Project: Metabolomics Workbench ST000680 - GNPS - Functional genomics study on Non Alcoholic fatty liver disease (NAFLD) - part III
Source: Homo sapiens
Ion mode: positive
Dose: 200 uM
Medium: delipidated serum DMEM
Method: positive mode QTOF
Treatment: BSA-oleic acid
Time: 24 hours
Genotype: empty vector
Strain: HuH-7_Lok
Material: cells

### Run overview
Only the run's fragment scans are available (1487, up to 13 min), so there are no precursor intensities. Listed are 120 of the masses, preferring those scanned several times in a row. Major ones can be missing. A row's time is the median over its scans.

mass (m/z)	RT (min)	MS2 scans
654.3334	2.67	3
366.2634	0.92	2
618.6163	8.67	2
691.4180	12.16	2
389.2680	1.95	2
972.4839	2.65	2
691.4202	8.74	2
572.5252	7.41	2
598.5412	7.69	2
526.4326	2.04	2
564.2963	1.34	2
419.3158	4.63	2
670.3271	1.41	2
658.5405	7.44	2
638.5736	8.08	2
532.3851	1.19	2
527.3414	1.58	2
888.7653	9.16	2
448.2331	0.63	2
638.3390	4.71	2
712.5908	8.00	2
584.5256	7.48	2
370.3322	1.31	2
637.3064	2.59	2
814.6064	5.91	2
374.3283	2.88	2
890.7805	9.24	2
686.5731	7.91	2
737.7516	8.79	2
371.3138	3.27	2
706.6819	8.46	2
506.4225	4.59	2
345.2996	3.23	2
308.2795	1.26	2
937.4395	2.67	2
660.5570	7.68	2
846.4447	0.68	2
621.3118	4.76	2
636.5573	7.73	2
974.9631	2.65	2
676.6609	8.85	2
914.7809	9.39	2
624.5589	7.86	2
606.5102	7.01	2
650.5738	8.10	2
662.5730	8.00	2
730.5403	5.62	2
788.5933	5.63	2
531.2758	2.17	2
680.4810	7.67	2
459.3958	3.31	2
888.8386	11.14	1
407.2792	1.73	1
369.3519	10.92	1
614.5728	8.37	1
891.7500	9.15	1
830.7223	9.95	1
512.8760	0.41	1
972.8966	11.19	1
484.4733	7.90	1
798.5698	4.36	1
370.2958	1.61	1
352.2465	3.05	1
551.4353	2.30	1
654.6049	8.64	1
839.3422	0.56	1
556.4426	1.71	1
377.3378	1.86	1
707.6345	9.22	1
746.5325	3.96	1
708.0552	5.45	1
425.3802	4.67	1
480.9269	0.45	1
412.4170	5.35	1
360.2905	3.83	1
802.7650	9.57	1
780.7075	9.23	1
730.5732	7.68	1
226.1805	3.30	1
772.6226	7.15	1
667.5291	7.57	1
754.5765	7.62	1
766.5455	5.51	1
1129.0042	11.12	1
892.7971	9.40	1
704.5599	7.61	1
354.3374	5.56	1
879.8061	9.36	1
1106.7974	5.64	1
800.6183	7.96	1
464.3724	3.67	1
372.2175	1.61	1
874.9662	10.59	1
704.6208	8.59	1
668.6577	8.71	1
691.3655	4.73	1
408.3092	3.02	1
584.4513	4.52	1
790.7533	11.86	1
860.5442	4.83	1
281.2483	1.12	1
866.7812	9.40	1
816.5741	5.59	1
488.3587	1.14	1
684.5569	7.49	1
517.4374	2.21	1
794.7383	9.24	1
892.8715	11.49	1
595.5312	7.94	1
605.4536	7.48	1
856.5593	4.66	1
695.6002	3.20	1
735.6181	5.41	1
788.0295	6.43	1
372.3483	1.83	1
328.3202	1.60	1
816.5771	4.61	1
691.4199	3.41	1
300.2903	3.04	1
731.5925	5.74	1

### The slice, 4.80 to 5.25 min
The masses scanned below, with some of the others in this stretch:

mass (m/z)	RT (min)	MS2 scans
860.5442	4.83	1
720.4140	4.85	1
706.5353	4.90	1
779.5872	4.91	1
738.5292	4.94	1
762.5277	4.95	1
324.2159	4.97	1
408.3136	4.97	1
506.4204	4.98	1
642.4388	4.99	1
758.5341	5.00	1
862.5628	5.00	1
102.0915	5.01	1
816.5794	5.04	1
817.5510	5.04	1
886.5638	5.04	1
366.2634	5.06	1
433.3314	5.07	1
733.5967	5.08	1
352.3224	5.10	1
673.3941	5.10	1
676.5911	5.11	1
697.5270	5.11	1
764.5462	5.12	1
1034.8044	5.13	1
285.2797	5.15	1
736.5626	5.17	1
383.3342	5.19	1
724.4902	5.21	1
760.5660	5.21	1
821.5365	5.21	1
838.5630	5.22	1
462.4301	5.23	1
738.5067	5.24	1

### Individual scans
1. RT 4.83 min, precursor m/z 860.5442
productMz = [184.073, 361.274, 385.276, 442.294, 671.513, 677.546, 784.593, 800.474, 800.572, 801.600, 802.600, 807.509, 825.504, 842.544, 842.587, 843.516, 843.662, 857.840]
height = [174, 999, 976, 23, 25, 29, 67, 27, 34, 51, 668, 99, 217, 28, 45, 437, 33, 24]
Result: Assigned ions: 843.516 C48H76O10P+, 825.504 C48H74O9P+, 361.274 C23H37O3+. The ion is C48H79NO10P+. Confidence 1.00. Likely class: Glycerophospholipids.

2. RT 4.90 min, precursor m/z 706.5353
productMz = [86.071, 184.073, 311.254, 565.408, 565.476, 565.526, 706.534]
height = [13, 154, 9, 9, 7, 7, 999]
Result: Assigned product ions: 565.476 C35H66O3P+, 184.073 C5H15NO4P+. phosphatidylcholine; PC 30:0; C38H76NO8P; [M+H]+. Only the total of carbons and double bonds is known.

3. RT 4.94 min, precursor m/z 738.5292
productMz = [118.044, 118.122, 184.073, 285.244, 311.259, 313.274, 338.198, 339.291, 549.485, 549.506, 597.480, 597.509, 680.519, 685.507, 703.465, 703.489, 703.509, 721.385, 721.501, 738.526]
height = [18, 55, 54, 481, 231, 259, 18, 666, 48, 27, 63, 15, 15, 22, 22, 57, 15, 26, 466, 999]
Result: Assigned ions: 339.291 C21H39O3+, 285.244 C17H33O3+. Best ion formula, uncertain: C38H77NO10P+.

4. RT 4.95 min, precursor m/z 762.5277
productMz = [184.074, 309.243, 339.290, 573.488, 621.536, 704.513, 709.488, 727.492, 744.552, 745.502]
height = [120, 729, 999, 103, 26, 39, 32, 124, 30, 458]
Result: Assigned ions: 745.502 C40H74O10P+, 339.290 C21H39O3+, 309.243 C19H33O3+. Ion C40H77NO10P+, likely [M+NH4]+ of C40H73O10P; structure open. Confidence 0.96. Likely class: Glycerophospholipids.

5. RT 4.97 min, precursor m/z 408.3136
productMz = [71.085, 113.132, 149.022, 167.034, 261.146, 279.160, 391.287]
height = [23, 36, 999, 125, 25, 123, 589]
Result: Losses from the precursor: NH3 to 391.287. Fragment formulas: 279.160 C16H23O4+, 167.034 C8H7O4+. Ion C24H42NO4+, likely [M+NH4]+ of C24H38O4; structure open.

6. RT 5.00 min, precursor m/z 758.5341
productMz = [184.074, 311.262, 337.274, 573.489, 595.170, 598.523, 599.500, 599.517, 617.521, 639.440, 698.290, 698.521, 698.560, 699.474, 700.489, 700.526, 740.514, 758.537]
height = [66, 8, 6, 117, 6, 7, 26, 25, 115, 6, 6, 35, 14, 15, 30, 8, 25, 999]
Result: Fragments: 700.489 C38H71NO8P+, 599.500 C39H67O4+, 573.489 C37H65O4+, 184.074 C5H15NO4P+. Best ion formula, uncertain: C41H77NO9P+. Confidence 0.58.

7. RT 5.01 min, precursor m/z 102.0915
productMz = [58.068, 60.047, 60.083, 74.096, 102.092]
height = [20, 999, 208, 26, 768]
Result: Best ion formula, uncertain: C5H12NO+.

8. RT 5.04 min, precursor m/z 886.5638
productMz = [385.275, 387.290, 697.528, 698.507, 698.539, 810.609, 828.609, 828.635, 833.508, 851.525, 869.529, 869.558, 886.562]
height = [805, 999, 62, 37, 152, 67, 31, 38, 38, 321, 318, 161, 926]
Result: Ion C50H81NO10P+, likely [M+NH4]+ of C50H77O10P; structure open. Confidence 0.96. Likely class: Glycerophospholipids.

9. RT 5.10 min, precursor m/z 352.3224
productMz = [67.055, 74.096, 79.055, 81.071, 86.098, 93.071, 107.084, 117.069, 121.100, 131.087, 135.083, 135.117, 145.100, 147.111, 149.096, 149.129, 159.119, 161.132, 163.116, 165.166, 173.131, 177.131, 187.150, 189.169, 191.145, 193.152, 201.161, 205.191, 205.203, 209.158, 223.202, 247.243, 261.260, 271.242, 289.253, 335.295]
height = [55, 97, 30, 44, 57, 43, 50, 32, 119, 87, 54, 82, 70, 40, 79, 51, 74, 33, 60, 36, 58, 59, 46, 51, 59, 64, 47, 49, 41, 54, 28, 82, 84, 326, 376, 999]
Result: The ion is C22H42NO2+. Confidence 0.92.

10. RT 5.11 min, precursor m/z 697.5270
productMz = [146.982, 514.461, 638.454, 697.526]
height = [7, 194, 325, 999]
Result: Lipid SM 32:1;O2 (C37H75N2O6P, [M+Na]+); chains and positions are not fixed. Confidence 0.96.

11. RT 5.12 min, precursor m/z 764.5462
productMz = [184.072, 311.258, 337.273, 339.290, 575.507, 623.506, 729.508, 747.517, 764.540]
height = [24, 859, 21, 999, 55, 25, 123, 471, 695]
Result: Fragment formulas: 339.290 C21H39O3+, 311.258 C19H35O3+. Best ion formula, uncertain: C40H79NO10P+.

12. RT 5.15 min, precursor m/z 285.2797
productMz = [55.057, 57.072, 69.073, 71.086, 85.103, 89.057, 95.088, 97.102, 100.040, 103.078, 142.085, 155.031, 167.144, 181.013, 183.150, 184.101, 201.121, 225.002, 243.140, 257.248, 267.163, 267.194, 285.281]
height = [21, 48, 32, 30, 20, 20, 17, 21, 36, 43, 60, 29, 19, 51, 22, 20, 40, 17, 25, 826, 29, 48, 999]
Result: Losses from the precursor: C2H4 to 257.248. [M+H]+ of C18H36O2; a weak lead is ethyl hexadecanoate, CCCCCCCCCCCCCCCC(=O)OCC or something close to it. Confidence 0.52. Likely class: Fatty Acyls. A better scan would help confirm this.
Ranked candidates for C18H36O2 [M+H]+: ethyl hexadecanoate, CCCCCCCCCCCCCCCC(=O)OCC: 0.18; stearic acid, CCCCCCCCCCCCCCCCCC(=O)O: 0.12; other: 0.70

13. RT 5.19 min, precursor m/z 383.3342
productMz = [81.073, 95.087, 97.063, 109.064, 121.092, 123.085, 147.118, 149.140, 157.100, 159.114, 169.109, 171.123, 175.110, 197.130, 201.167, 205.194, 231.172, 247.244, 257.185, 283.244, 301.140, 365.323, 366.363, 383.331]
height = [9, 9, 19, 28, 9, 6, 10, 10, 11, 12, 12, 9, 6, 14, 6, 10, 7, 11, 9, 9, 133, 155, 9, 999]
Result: Losses from the precursor: H2O to 365.323. By mass alone: 171.123 C7H15N4O+, 149.140 C5H17N4O+.

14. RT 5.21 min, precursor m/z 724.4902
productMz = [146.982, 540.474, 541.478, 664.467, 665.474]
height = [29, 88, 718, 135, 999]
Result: Losses from the precursor: C2H4O2 to 664.467. Best ion formula, uncertain: C38H72NNaO8P+. Confidence 0.69.

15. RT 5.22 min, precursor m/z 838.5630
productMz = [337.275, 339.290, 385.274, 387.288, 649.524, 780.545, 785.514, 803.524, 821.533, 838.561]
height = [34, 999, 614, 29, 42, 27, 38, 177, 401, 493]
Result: Assigned ions: 385.274 C25H37O3+, 339.290 C21H39O3+. Best ion formula, uncertain: C46H81NO10P+.

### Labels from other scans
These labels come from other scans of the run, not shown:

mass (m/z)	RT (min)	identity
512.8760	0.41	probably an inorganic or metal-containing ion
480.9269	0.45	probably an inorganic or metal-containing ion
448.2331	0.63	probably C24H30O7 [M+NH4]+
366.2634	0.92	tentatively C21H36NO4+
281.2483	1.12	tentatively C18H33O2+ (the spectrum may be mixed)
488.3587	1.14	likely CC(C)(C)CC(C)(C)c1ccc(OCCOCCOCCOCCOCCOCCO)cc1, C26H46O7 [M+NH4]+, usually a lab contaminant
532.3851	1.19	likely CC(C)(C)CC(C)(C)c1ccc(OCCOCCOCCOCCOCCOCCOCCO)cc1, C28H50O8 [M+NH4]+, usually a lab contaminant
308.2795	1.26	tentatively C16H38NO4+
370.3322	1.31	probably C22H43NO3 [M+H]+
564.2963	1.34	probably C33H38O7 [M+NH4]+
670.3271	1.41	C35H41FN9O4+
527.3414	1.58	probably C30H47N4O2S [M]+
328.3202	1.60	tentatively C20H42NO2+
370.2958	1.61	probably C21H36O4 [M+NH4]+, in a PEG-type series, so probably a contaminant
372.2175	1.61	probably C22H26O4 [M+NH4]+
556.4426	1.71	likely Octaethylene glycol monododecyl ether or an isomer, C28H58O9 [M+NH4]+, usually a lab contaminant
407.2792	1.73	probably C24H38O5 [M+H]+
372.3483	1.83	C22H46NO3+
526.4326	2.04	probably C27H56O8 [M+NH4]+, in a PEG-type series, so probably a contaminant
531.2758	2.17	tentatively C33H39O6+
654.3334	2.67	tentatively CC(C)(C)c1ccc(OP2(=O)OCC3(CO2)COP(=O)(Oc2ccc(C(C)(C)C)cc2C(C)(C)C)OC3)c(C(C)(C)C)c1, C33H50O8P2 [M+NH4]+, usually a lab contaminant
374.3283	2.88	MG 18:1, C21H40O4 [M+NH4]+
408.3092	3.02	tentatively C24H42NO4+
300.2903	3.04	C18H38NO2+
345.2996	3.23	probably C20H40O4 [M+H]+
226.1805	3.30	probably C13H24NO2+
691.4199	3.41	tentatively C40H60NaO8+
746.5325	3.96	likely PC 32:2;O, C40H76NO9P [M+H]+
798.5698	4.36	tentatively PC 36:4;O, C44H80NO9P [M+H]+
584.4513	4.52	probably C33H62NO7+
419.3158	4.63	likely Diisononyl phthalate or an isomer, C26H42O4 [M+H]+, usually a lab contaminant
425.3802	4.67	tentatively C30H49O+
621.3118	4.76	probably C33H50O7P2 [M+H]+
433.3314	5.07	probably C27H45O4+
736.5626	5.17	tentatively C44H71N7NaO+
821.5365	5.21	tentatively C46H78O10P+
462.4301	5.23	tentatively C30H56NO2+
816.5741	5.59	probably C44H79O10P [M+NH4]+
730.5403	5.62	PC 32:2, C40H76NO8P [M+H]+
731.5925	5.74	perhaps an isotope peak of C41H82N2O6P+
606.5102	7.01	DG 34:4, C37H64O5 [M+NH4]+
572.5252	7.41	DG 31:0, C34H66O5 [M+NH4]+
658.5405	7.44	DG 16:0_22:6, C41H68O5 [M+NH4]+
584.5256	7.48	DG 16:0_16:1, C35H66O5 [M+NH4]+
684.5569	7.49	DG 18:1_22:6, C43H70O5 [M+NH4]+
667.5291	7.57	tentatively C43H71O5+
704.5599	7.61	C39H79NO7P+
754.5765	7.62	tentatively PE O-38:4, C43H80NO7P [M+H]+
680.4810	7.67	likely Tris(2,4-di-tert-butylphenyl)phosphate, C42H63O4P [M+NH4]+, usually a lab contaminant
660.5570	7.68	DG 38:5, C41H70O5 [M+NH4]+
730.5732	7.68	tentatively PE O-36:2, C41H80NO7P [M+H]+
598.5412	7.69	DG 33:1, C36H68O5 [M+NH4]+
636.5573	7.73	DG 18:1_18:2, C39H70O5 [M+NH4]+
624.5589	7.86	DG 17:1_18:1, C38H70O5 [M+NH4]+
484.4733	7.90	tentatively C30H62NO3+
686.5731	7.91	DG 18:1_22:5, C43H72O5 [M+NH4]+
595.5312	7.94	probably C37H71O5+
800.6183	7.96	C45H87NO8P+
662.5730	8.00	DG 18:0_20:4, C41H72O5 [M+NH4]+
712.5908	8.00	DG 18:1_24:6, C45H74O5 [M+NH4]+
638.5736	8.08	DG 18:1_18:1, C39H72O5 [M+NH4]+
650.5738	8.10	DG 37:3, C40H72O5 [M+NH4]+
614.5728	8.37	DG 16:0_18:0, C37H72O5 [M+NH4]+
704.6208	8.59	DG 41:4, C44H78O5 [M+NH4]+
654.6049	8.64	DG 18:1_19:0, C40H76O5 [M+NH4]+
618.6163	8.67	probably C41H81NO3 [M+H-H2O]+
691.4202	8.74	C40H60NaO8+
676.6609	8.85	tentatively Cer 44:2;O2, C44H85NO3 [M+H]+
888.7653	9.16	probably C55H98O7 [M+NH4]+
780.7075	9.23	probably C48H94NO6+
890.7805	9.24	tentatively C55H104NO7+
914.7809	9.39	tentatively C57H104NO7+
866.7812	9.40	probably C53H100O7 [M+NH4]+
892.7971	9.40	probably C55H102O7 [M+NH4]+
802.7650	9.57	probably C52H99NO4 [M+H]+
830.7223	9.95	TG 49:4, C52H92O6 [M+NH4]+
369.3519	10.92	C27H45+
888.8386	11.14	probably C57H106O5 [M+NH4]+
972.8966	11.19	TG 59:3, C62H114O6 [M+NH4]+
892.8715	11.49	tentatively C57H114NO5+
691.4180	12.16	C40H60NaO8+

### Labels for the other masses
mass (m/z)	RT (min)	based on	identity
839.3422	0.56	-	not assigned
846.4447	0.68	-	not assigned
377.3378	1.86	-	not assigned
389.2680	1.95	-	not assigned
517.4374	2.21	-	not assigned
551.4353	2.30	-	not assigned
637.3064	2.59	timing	probably [M+H]+ of the molecule that gives 654.3334 (C33H50O8P2), usually a lab contaminant
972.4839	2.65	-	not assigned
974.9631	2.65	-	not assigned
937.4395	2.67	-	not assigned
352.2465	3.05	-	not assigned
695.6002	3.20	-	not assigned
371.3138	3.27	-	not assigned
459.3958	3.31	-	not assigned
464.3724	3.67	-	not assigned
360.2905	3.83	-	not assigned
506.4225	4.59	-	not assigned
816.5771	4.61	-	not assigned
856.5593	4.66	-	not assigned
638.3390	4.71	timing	probably [M+NH4]+ of the molecule that gives 621.3118 (C33H50O7P2)
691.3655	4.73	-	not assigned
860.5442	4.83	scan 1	C48H79NO10P+
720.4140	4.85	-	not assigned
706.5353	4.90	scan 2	PC 30:0, C38H76NO8P [M+H]+
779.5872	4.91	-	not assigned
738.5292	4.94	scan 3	tentatively C38H77NO10P+
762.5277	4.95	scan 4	probably C40H73O10P [M+NH4]+
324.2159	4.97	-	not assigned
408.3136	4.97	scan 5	probably C24H38O4 [M+NH4]+
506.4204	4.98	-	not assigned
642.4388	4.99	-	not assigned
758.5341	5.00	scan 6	tentatively C41H77NO9P+
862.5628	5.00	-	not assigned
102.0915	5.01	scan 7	tentatively C5H12NO+
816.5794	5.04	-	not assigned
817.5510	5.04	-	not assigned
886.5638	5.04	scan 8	probably C50H77O10P [M+NH4]+
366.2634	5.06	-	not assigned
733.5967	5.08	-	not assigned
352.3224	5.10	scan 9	C22H42NO2+
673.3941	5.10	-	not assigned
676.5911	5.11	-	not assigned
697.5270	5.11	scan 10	SM 32:1;O2, C37H75N2O6P [M+Na]+
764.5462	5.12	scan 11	tentatively C40H79NO10P+
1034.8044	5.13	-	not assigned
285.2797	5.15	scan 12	tentatively ethyl hexadecanoate or an isomer, C18H36O2 [M+H]+
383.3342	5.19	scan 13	not assigned
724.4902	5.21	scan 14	tentatively C38H72NNaO8P+
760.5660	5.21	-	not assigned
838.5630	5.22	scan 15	tentatively C46H81NO10P+
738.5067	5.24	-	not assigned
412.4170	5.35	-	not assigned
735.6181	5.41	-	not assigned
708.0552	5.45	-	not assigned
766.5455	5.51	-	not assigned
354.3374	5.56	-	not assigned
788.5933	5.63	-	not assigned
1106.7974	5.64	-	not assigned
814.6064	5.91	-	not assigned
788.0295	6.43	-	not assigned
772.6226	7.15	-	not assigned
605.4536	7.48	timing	probably [M+K]+ of the molecule that gives 584.5256 (DG 16:0_16:1)
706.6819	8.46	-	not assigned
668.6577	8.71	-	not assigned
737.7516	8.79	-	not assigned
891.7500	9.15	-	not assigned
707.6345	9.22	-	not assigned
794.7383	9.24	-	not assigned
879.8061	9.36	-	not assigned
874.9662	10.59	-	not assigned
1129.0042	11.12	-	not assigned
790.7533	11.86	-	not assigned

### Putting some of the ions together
- At 2.67 min, 2 masses probably come from one molecule, tentatively CC(C)(C)c1ccc(OP2(=O)OCC3(CO2)COP(=O)(Oc2ccc(C(C)(C)C)cc2C(C)(C)C)OC3)c(C(C)(C)C)c1 (C33H50O8P2), usually a lab contaminant: 654.3334 [M+NH4]+ and 637.3064 [M+H]+.
- At 4.76 min, 2 masses probably come from one molecule, C33H50O7P2: 621.3118 [M+H]+ and 638.3390 [M+NH4]+.
- At 7.48 min, 2 masses probably come from one molecule, DG 16:0_16:1 (C35H66O5): 584.5256 [M+NH4]+ and 605.4536 [M+K]+.